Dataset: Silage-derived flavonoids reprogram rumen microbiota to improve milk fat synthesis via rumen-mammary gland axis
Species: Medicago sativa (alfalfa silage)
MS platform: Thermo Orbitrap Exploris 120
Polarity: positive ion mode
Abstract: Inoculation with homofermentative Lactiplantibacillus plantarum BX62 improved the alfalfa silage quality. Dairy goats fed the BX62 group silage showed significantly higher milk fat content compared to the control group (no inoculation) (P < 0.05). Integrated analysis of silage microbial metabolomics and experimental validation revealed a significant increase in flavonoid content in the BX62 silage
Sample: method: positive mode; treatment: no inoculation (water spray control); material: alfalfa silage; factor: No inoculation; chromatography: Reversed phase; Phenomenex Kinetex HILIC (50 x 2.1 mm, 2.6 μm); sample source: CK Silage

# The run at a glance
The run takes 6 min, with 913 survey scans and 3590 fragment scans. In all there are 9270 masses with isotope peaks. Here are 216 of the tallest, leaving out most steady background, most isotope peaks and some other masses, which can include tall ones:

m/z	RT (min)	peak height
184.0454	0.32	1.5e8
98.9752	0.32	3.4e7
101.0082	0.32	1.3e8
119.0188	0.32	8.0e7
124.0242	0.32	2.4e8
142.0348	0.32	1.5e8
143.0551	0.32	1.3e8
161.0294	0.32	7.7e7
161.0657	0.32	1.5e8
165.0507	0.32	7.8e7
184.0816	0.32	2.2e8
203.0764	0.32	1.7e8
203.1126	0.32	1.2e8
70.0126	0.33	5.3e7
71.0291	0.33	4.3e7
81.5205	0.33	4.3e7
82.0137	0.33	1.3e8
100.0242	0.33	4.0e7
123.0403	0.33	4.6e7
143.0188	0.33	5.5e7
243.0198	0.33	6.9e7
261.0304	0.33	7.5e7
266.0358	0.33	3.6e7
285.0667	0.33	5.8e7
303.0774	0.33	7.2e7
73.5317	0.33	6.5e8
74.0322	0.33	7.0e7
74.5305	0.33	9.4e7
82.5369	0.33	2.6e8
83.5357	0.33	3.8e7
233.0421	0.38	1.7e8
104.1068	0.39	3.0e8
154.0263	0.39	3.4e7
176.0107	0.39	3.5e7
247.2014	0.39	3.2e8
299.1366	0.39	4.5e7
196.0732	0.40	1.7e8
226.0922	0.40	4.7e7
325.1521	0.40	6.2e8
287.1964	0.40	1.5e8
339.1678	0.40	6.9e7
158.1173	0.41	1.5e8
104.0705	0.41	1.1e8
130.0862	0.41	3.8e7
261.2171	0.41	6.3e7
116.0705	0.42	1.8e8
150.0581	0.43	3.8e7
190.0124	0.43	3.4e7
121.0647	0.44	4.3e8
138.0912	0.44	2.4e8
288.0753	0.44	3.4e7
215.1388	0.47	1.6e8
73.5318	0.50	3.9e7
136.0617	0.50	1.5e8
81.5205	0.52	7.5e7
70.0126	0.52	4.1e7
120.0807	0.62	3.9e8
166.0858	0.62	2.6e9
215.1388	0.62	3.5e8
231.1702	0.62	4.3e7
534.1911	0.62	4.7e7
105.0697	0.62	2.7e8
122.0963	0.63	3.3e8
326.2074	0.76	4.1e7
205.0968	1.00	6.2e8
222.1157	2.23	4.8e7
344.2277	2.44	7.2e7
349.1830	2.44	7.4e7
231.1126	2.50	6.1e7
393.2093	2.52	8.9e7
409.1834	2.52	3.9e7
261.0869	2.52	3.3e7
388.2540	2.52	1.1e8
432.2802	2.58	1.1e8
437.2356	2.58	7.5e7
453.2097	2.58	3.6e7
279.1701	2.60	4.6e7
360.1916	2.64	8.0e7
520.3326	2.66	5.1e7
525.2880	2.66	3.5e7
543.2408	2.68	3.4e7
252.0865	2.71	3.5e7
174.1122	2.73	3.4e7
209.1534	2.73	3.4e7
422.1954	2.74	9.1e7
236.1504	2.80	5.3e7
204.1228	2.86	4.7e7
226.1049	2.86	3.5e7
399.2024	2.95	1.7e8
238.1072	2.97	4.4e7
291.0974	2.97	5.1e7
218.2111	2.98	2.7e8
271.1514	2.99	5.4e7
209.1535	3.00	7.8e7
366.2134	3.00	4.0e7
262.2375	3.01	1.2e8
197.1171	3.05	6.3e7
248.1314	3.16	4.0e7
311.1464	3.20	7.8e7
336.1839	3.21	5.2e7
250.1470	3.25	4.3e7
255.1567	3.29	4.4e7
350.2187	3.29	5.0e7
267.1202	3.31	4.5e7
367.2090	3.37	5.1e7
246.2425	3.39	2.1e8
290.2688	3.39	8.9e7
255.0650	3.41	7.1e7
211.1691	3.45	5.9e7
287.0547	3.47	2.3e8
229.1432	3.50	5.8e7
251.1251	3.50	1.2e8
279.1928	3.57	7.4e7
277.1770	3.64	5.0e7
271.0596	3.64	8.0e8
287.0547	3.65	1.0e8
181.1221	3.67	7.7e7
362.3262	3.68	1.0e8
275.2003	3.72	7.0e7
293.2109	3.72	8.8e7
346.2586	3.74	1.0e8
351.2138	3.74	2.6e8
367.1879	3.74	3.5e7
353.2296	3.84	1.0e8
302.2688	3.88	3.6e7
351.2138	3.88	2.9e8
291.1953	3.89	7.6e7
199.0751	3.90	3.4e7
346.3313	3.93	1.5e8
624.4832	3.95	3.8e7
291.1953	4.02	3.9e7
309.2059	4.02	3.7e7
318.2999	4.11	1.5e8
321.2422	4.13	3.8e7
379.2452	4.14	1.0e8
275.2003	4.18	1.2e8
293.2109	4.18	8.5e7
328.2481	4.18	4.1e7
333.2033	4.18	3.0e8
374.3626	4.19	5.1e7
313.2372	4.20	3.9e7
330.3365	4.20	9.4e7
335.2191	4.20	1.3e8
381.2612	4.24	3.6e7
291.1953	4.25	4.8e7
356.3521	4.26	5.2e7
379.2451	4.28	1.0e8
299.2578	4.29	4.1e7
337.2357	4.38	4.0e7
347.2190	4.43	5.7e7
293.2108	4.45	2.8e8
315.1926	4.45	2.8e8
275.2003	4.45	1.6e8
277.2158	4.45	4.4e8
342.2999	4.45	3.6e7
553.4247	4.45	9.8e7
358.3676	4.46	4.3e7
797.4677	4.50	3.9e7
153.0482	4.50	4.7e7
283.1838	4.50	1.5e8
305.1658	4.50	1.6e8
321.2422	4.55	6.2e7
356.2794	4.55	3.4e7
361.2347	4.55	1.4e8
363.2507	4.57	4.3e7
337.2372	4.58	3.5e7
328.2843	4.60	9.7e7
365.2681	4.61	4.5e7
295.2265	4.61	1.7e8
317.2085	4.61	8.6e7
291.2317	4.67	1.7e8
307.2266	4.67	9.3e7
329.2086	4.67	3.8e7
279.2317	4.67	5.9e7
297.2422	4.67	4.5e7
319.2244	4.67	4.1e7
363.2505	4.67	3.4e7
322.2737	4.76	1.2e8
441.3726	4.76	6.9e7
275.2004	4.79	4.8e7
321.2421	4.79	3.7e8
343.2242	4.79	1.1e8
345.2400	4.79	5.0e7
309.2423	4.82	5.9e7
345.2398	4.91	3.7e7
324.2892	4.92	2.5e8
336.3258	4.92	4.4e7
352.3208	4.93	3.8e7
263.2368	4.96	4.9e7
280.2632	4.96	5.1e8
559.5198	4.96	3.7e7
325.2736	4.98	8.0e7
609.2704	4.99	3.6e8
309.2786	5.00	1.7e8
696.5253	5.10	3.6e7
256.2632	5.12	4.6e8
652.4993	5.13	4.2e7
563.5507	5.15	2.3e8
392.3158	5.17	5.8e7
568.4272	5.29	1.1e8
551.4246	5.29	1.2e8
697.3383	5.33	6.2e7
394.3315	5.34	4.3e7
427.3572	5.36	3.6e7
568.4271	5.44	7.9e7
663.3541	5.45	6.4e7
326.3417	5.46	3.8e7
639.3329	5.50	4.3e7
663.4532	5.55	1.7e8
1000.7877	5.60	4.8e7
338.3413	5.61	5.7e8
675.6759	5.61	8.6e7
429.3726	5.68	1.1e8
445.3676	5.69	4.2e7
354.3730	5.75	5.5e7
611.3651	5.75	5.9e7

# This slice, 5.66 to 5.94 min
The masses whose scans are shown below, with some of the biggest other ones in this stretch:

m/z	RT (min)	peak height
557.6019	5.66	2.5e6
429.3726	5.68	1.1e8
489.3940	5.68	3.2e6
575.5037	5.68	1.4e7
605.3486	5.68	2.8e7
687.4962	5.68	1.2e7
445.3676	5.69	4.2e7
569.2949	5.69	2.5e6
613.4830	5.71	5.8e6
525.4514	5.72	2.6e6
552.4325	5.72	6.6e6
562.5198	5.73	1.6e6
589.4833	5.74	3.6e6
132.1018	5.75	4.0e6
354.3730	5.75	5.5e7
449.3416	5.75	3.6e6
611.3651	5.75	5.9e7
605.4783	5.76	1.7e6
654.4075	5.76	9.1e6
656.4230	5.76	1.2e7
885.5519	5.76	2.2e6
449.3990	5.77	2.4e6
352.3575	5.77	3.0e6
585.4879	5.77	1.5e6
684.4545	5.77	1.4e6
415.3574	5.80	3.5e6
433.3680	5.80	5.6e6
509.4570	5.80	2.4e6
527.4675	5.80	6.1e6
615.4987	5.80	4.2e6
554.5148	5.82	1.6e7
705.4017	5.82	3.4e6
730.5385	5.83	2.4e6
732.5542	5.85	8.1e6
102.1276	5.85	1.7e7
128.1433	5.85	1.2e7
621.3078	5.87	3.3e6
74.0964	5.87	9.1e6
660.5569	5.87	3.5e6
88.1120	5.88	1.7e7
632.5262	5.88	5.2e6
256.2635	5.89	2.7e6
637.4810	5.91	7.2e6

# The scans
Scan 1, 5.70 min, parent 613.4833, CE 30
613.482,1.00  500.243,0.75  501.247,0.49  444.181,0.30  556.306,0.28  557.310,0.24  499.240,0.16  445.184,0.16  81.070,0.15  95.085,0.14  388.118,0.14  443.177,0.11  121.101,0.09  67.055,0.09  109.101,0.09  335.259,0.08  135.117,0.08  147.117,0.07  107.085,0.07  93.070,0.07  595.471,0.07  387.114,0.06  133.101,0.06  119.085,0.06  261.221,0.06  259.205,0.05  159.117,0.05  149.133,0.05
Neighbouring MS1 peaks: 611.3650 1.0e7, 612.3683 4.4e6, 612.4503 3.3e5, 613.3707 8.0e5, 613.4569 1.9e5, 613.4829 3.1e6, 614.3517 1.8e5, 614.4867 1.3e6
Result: Ion formula C39H65O5+; adduct and structure open. A better scan would help confirm this. Much of the strong signal is not assigned to this ion.

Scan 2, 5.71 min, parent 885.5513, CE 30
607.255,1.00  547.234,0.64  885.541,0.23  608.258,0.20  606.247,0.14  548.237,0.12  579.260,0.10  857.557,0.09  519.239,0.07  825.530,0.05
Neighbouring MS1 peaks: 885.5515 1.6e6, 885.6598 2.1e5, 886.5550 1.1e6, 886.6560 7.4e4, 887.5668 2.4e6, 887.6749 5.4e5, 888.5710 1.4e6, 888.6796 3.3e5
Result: C55H73N4O6+; most likely C55H72N4O6 as [M+H]+. No structure assigned. Class: Tetrapyrroles and derivatives.
Peak assignments: 519.239: C32H31N4O3+; 547.234: C33H31N4O4+; 579.260: C34H35N4O5+; 606.247: C35H34N4O6+•; 607.255: C35H35N4O6+; 825.530: C53H69N4O4+ loss of C2H4O2; 857.557: C54H73N4O5+ loss of CO

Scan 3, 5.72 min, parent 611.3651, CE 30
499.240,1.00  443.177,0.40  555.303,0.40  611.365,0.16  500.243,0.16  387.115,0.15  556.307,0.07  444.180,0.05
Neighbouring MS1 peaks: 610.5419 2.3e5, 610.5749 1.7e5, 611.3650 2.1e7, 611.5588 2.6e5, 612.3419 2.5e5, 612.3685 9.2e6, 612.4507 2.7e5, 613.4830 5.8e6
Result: Tentative composition C40H52O3P+. Class: Benzene and substituted derivatives.
Peak assignments: 387.115: C24H20O3P+; 443.177: C28H28O3P+; 499.240: C32H36O3P+; 555.303: C36H44O3P+ loss of C4H8; 611.365: C40H52O3P+ precursor
Structure candidates for C40H51O3P [M+H]+, most likely first: CC(C)(C)c1ccc(OP(Oc2ccc(-c3ccccc3)cc2)Oc2ccc(C(C)(C)C)cc2C(C)(C)C)c(C(C)(C)C)c1 (in silico), p=0.10; not listed, p=0.90

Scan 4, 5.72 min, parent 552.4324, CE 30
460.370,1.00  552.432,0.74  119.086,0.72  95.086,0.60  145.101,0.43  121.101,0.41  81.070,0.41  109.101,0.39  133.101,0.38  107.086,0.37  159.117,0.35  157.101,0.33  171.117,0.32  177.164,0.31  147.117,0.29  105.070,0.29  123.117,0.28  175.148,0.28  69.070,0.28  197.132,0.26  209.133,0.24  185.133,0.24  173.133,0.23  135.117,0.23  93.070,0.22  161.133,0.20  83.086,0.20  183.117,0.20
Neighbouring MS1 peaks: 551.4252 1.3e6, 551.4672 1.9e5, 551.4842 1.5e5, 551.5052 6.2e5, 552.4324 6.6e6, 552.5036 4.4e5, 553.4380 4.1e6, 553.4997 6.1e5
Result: By mass alone: 173.133 C13H17+, 171.117 C13H15+, 161.133 C12H17+, 159.117 C12H15+, 157.101 C12H13+, 147.117 C11H15+, 145.101 C11H13+, 135.117 C10H15+, 133.101 C10H13+, 123.117 C9H15+, 121.101 C9H13+, 119.086 C9H11+, 109.101 C8H13+, 107.086 C8H11+, 105.070 C8H9+, 95.086 C7H11+, 93.070 C7H9+, 83.086 C6H11+, 81.070 C6H9+, 69.070 C5H9+.

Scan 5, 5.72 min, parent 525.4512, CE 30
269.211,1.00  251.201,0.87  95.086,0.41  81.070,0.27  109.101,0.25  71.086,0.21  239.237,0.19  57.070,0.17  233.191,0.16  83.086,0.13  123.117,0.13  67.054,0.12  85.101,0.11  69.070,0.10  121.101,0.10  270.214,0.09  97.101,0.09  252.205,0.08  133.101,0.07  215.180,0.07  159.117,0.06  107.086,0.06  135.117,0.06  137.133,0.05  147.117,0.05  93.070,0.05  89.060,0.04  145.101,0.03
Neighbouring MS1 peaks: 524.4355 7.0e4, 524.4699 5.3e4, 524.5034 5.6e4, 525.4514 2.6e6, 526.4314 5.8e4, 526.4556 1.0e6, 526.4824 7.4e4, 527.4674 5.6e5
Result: Formula candidates: C32H61O5+, score 0.87. If right, neutral C32H60O5, [M+H]+. If C32H61O5+: assigned product ions: 269.211 C16H29O3+, 251.201 C16H27O2+, 239.237 C16H31O+, 215.180 C16H23+, 159.117 C12H15+, 147.117 C11H15+, 137.133 C10H17+, 135.117 C10H15+, 133.101 C10H13+, 123.117 C9H15+, 121.101 C9H13+, 109.101 C8H13+, 107.086 C8H11+, 97.101 C7H13+, 95.086 C7H11+, 93.070 C7H9+, 85.101 C6H13+, 83.086 C6H11+, 81.070 C6H9+, 71.086 C5H11+, 69.070 C5H9+, 67.054 C5H7+, 57.070 C4H9+.

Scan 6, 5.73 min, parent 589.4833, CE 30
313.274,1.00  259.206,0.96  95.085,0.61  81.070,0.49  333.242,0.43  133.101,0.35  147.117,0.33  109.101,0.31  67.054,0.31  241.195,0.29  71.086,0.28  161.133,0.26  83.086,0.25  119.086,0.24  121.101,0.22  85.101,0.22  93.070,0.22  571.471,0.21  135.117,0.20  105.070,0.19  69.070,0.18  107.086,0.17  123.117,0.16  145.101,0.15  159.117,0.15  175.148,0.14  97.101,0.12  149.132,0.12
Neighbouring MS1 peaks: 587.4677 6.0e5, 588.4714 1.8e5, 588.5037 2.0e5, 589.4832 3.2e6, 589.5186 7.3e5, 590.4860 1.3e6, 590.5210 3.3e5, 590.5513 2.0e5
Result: C37H65O5+; most likely C37H64O5 as [M+H]+. No structure assigned. Class: Glycerolipids.
Peak assignments: 67.054: C5H7+; 69.070: C5H9+; 71.086: C5H11+; 81.070: C6H9+; 83.086: C6H11+; 85.101: C6H13+; 93.070: C7H9+; 95.085: C7H11+; 97.101: C7H13+; 105.070: C8H9+; 107.086: C8H11+; 109.101: C8H13+; 119.086: C9H11+; 121.101: C9H13+; 123.117: C9H15+; 133.101: C10H13+; 135.117: C10H15+; 145.101: C11H13+; 147.117: C11H15+; 149.132: C11H17+; 159.117: C12H15+; 161.133: C12H17+; 175.148: C13H19+; 241.195: C18H25+; 259.206: C18H27O+; 313.274: C19H37O3+; 333.242: C21H33O3+; 571.471: C37H63O4+ loss of H2O

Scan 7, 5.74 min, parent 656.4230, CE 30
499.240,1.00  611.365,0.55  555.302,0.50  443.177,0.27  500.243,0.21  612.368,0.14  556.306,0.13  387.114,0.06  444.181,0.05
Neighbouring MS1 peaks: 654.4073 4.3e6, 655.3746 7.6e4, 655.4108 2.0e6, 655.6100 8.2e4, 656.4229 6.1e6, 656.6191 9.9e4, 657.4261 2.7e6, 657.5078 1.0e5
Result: Precursor loses C2H7N to 611.365. Formula candidates: C31H62NO13+, score 0.10.

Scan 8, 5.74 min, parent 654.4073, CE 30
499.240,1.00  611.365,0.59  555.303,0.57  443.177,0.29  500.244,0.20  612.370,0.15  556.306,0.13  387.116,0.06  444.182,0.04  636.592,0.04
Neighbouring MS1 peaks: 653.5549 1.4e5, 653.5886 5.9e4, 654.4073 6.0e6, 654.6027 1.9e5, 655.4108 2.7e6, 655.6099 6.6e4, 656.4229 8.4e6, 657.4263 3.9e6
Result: Unknown.

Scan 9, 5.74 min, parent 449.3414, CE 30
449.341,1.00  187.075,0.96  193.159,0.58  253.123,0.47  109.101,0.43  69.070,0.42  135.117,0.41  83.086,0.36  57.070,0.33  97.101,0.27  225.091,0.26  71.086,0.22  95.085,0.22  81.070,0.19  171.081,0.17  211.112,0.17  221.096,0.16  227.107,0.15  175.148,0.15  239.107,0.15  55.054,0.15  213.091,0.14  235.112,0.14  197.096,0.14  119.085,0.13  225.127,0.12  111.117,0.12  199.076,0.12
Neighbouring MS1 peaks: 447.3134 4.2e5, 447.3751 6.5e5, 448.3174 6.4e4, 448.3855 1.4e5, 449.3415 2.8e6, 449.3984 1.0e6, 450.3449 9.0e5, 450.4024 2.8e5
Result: Tentative composition C31H45O2+. Class: Prenol lipids.
Peak assignments: 55.054: C4H7+; 57.070: C4H9+; 69.070: C5H9+; 71.086: C5H11+; 81.070: C6H9+; 83.086: C6H11+; 95.085: C7H11+; 97.101: C7H13+; 109.101: C8H13+; 111.117: C8H15+; 119.085: C9H11+; 135.117: C10H15+; 171.081: C12H11O+; 175.148: C13H19+; 187.075: C12H11O2+; 193.159: C13H21O+; 197.096: C14H13O+; 199.076: C13H11O2+; 211.112: C15H15O+; 213.091: C14H13O2+; 221.096: C16H13O+; 225.091: C15H13O2+; 225.127: C16H17O+; 227.107: C15H15O2+; 235.112: C17H15O+; 239.107: C16H15O2+; 253.123: C17H17O2+; 449.341: C31H45O2+ precursor

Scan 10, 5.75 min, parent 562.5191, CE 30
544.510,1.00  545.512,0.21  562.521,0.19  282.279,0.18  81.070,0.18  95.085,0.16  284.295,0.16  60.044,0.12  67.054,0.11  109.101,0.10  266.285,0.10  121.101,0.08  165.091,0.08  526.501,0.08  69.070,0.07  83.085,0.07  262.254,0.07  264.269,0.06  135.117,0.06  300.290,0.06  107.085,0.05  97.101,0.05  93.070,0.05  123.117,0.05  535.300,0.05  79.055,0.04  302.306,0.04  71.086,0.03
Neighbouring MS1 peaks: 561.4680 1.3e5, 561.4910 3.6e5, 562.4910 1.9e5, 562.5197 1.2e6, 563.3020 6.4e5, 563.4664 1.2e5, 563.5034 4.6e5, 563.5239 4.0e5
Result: [M+H]+ of Cer 36:3;O2, C36H67NO3.
Peak assignments: 60.044: C2H6NO+; 67.054: C5H7+; 69.070: C5H9+; 79.055: C6H7+; 81.070: C6H9+; 83.085: C6H11+; 93.070: C7H9+; 95.085: C7H11+; 97.101: C7H13+; 107.085: C8H11+; 109.101: C8H13+; 121.101: C9H13+; 123.117: C9H15+; 135.117: C10H15+; 165.091: C10H13O2+; 262.254: C18H32N+; 264.269: C18H34N+; 266.285: C18H36N+; 282.279: C18H36NO+; 284.295: C18H38NO+; 300.290: C18H38NO2+; 544.510: C36H66NO2+ loss of H2O; 562.521: C36H68NO3+ precursor

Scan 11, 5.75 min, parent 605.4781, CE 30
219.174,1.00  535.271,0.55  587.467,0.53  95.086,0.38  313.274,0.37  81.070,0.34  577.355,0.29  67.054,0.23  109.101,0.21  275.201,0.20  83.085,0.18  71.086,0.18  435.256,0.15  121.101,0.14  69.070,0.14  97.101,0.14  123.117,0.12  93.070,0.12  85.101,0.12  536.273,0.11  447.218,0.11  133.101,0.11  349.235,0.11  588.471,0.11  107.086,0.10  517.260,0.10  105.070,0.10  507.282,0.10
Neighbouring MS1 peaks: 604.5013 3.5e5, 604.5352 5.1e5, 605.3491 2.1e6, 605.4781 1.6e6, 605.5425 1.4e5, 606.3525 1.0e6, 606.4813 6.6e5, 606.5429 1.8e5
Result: Precursor loses H2O to 587.467. By mass alone: 133.101 C10H13+, 123.117 C9H15+, 121.101 C9H13+, 109.101 C8H13+, 107.086 C8H11+, 105.070 C8H9+, 97.101 C7H13+, 95.086 C7H11+, 93.070 C7H9+, 85.101 C6H13+, 83.085 C6H11+, 81.070 C6H9+, 71.086 C5H11+, 69.070 C5H9+, 67.054 C5H7+. The spectrum may be mixed.

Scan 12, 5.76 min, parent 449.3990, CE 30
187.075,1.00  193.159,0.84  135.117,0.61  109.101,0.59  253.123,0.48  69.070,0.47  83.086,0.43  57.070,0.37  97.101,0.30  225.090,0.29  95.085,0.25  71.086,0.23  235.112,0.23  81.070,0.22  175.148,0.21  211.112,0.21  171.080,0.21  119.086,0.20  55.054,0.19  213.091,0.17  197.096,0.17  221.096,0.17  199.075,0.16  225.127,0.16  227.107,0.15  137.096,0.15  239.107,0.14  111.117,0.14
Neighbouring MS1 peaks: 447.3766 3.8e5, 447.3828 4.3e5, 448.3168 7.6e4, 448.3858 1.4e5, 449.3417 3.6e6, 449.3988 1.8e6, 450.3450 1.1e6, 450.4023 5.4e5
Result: C29H53O3+; most likely C29H52O3 as [M+H]+. No structure assigned. The spectrum may be mixed.
Peak assignments: 55.054: C4H7+; 57.070: C4H9+; 69.070: C5H9+; 71.086: C5H11+; 81.070: C6H9+; 83.086: C6H11+; 95.085: C7H11+; 97.101: C7H13+; 109.101: C8H13+; 111.117: C8H15+; 119.086: C9H11+; 135.117: C10H15+; 137.096: C9H13O+; 175.148: C13H19+; 193.159: C13H21O+

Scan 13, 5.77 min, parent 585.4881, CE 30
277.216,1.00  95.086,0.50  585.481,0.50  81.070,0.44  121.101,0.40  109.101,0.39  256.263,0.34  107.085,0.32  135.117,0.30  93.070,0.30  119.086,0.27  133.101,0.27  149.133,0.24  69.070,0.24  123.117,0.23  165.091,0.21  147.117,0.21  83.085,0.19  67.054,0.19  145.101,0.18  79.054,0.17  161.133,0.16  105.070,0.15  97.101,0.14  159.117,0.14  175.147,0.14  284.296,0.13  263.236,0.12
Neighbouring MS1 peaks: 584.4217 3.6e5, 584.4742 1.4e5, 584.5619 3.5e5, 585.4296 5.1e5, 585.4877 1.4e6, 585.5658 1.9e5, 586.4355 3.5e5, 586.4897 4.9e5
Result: Tentative composition C38H65O4+.
Peak assignments: 67.054: C5H7+; 69.070: C5H9+; 79.054: C6H7+; 81.070: C6H9+; 83.085: C6H11+; 93.070: C7H9+; 95.086: C7H11+; 97.101: C7H13+; 105.070: C8H9+; 107.085: C8H11+; 109.101: C8H13+; 119.086: C9H11+; 121.101: C9H13+; 123.117: C9H15+; 133.101: C10H13+; 135.117: C10H15+; 145.101: C11H13+; 147.117: C11H15+; 149.133: C11H17+; 159.117: C12H15+; 161.133: C12H17+; 165.091: C10H13O2+; 175.147: C13H19+; 277.216: C18H29O2+

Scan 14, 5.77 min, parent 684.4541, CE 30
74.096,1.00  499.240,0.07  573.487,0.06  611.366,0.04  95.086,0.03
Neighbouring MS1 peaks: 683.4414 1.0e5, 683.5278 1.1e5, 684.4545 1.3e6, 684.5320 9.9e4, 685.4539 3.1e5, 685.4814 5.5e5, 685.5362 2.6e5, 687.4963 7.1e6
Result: By mass alone: 74.096 C4H12N+.

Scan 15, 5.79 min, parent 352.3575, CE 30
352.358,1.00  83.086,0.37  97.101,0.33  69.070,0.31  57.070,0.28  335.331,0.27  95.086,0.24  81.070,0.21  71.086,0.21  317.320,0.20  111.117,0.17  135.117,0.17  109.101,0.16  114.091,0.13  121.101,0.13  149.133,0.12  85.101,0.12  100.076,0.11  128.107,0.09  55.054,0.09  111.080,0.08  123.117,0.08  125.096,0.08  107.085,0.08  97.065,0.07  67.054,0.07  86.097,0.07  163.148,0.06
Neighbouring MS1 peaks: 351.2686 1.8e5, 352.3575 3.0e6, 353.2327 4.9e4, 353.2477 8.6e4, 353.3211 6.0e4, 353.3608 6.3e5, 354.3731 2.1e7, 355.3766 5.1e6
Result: C23H46NO+; most likely C23H45NO as [M+H]+. No structure assigned. Class: Fatty Acyls.
Peak assignments: 55.054: C4H7+; 57.070: C4H9+; 67.054: C5H7+; 69.070: C5H9+; 71.086: C5H11+; 81.070: C6H9+; 83.086: C6H11+; 85.101: C6H13+; 86.097: C5H12N+; 95.086: C7H11+; 97.065: C6H9O+; 97.101: C7H13+; 100.076: C5H10NO+; 107.085: C8H11+; 109.101: C8H13+; 111.080: C7H11O+; 111.117: C8H15+; 114.091: C6H12NO+; 121.101: C9H13+; 123.117: C9H15+; 125.096: C8H13O+; 128.107: C7H14NO+; 135.117: C10H15+; 149.133: C11H17+; 163.148: C12H19+; 317.320: C23H41+ loss of H2O + NH3; 335.331: C23H43O+ loss of NH3; 352.358: C23H46NO+ precursor

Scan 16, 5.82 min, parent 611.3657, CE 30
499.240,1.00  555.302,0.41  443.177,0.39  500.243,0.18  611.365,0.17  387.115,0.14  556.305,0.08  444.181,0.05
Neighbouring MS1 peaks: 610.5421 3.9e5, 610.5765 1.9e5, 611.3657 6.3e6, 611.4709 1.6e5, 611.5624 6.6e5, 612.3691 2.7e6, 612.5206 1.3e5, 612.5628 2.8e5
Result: Tentative composition C40H52O3P+. Class: Benzene and substituted derivatives.
Peak assignments: 387.115: C24H20O3P+; 443.177: C28H28O3P+; 499.240: C32H36O3P+; 555.302: C36H44O3P+ loss of C4H8; 611.365: C40H52O3P+ precursor
Structure candidates for C40H51O3P [M+H]+, most likely first: CC(C)(C)c1ccc(OP(Oc2ccc(-c3ccccc3)cc2)Oc2ccc(C(C)(C)C)cc2C(C)(C)C)c(C(C)(C)C)c1 (in silico), p=0.10; not listed, p=0.90

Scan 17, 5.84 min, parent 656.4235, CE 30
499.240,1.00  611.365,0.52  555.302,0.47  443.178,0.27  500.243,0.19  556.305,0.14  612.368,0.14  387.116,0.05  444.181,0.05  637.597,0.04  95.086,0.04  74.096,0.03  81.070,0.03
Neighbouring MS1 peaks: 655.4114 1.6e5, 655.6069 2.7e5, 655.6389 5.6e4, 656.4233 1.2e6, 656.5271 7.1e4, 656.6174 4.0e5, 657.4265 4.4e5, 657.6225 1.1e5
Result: Precursor loses C2H7N to 611.365.

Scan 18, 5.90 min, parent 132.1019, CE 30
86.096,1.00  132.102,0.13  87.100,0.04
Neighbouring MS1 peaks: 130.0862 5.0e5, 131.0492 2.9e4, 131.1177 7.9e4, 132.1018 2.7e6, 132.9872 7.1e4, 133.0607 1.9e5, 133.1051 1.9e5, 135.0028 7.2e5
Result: [M+H]+ of C6H13NO2; probably Leucine, CC(C)CC(N)C(=O)O or a near isomer. Class: Carboxylic acids and derivatives.
Peak assignments: 86.096: C5H12N+ loss of CH2O2; 132.102: C6H14NO2+ precursor

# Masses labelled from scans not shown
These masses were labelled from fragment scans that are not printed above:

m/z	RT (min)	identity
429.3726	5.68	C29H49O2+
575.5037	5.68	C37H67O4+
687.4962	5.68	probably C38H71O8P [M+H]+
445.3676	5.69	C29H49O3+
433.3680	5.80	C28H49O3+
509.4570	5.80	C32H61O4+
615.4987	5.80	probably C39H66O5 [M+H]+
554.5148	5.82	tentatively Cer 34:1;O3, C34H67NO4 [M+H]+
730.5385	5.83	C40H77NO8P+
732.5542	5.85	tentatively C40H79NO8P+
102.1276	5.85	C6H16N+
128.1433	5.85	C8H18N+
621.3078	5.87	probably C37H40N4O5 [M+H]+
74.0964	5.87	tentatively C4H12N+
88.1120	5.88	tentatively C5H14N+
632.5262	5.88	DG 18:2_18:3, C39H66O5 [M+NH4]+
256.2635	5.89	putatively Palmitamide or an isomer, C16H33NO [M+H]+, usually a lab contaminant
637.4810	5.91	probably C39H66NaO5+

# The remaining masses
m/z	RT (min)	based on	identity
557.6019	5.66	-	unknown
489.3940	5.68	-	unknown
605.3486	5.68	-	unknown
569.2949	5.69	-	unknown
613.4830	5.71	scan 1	probably C39H65O5+ (the spectrum may be mixed)
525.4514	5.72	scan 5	unknown
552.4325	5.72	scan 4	unknown
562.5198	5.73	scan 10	Cer 36:3;O2, C36H67NO3 [M+H]+
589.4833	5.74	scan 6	probably C37H64O5 [M+H]+
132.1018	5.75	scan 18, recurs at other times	likely Leucine or an isomer, C6H13NO2 [M+H]+ (perhaps background, or a peak's tail)
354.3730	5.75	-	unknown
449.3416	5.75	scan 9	tentatively C31H45O2+
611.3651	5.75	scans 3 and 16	tentatively C40H52O3P+
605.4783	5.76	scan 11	unknown
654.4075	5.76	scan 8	unknown
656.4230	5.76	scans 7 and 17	unknown
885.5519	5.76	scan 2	probably C55H72N4O6 [M+H]+
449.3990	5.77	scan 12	probably C29H52O3 [M+H]+ (the spectrum may be mixed)
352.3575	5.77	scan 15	probably C23H45NO [M+H]+
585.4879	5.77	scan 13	tentatively C38H65O4+
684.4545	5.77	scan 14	unknown
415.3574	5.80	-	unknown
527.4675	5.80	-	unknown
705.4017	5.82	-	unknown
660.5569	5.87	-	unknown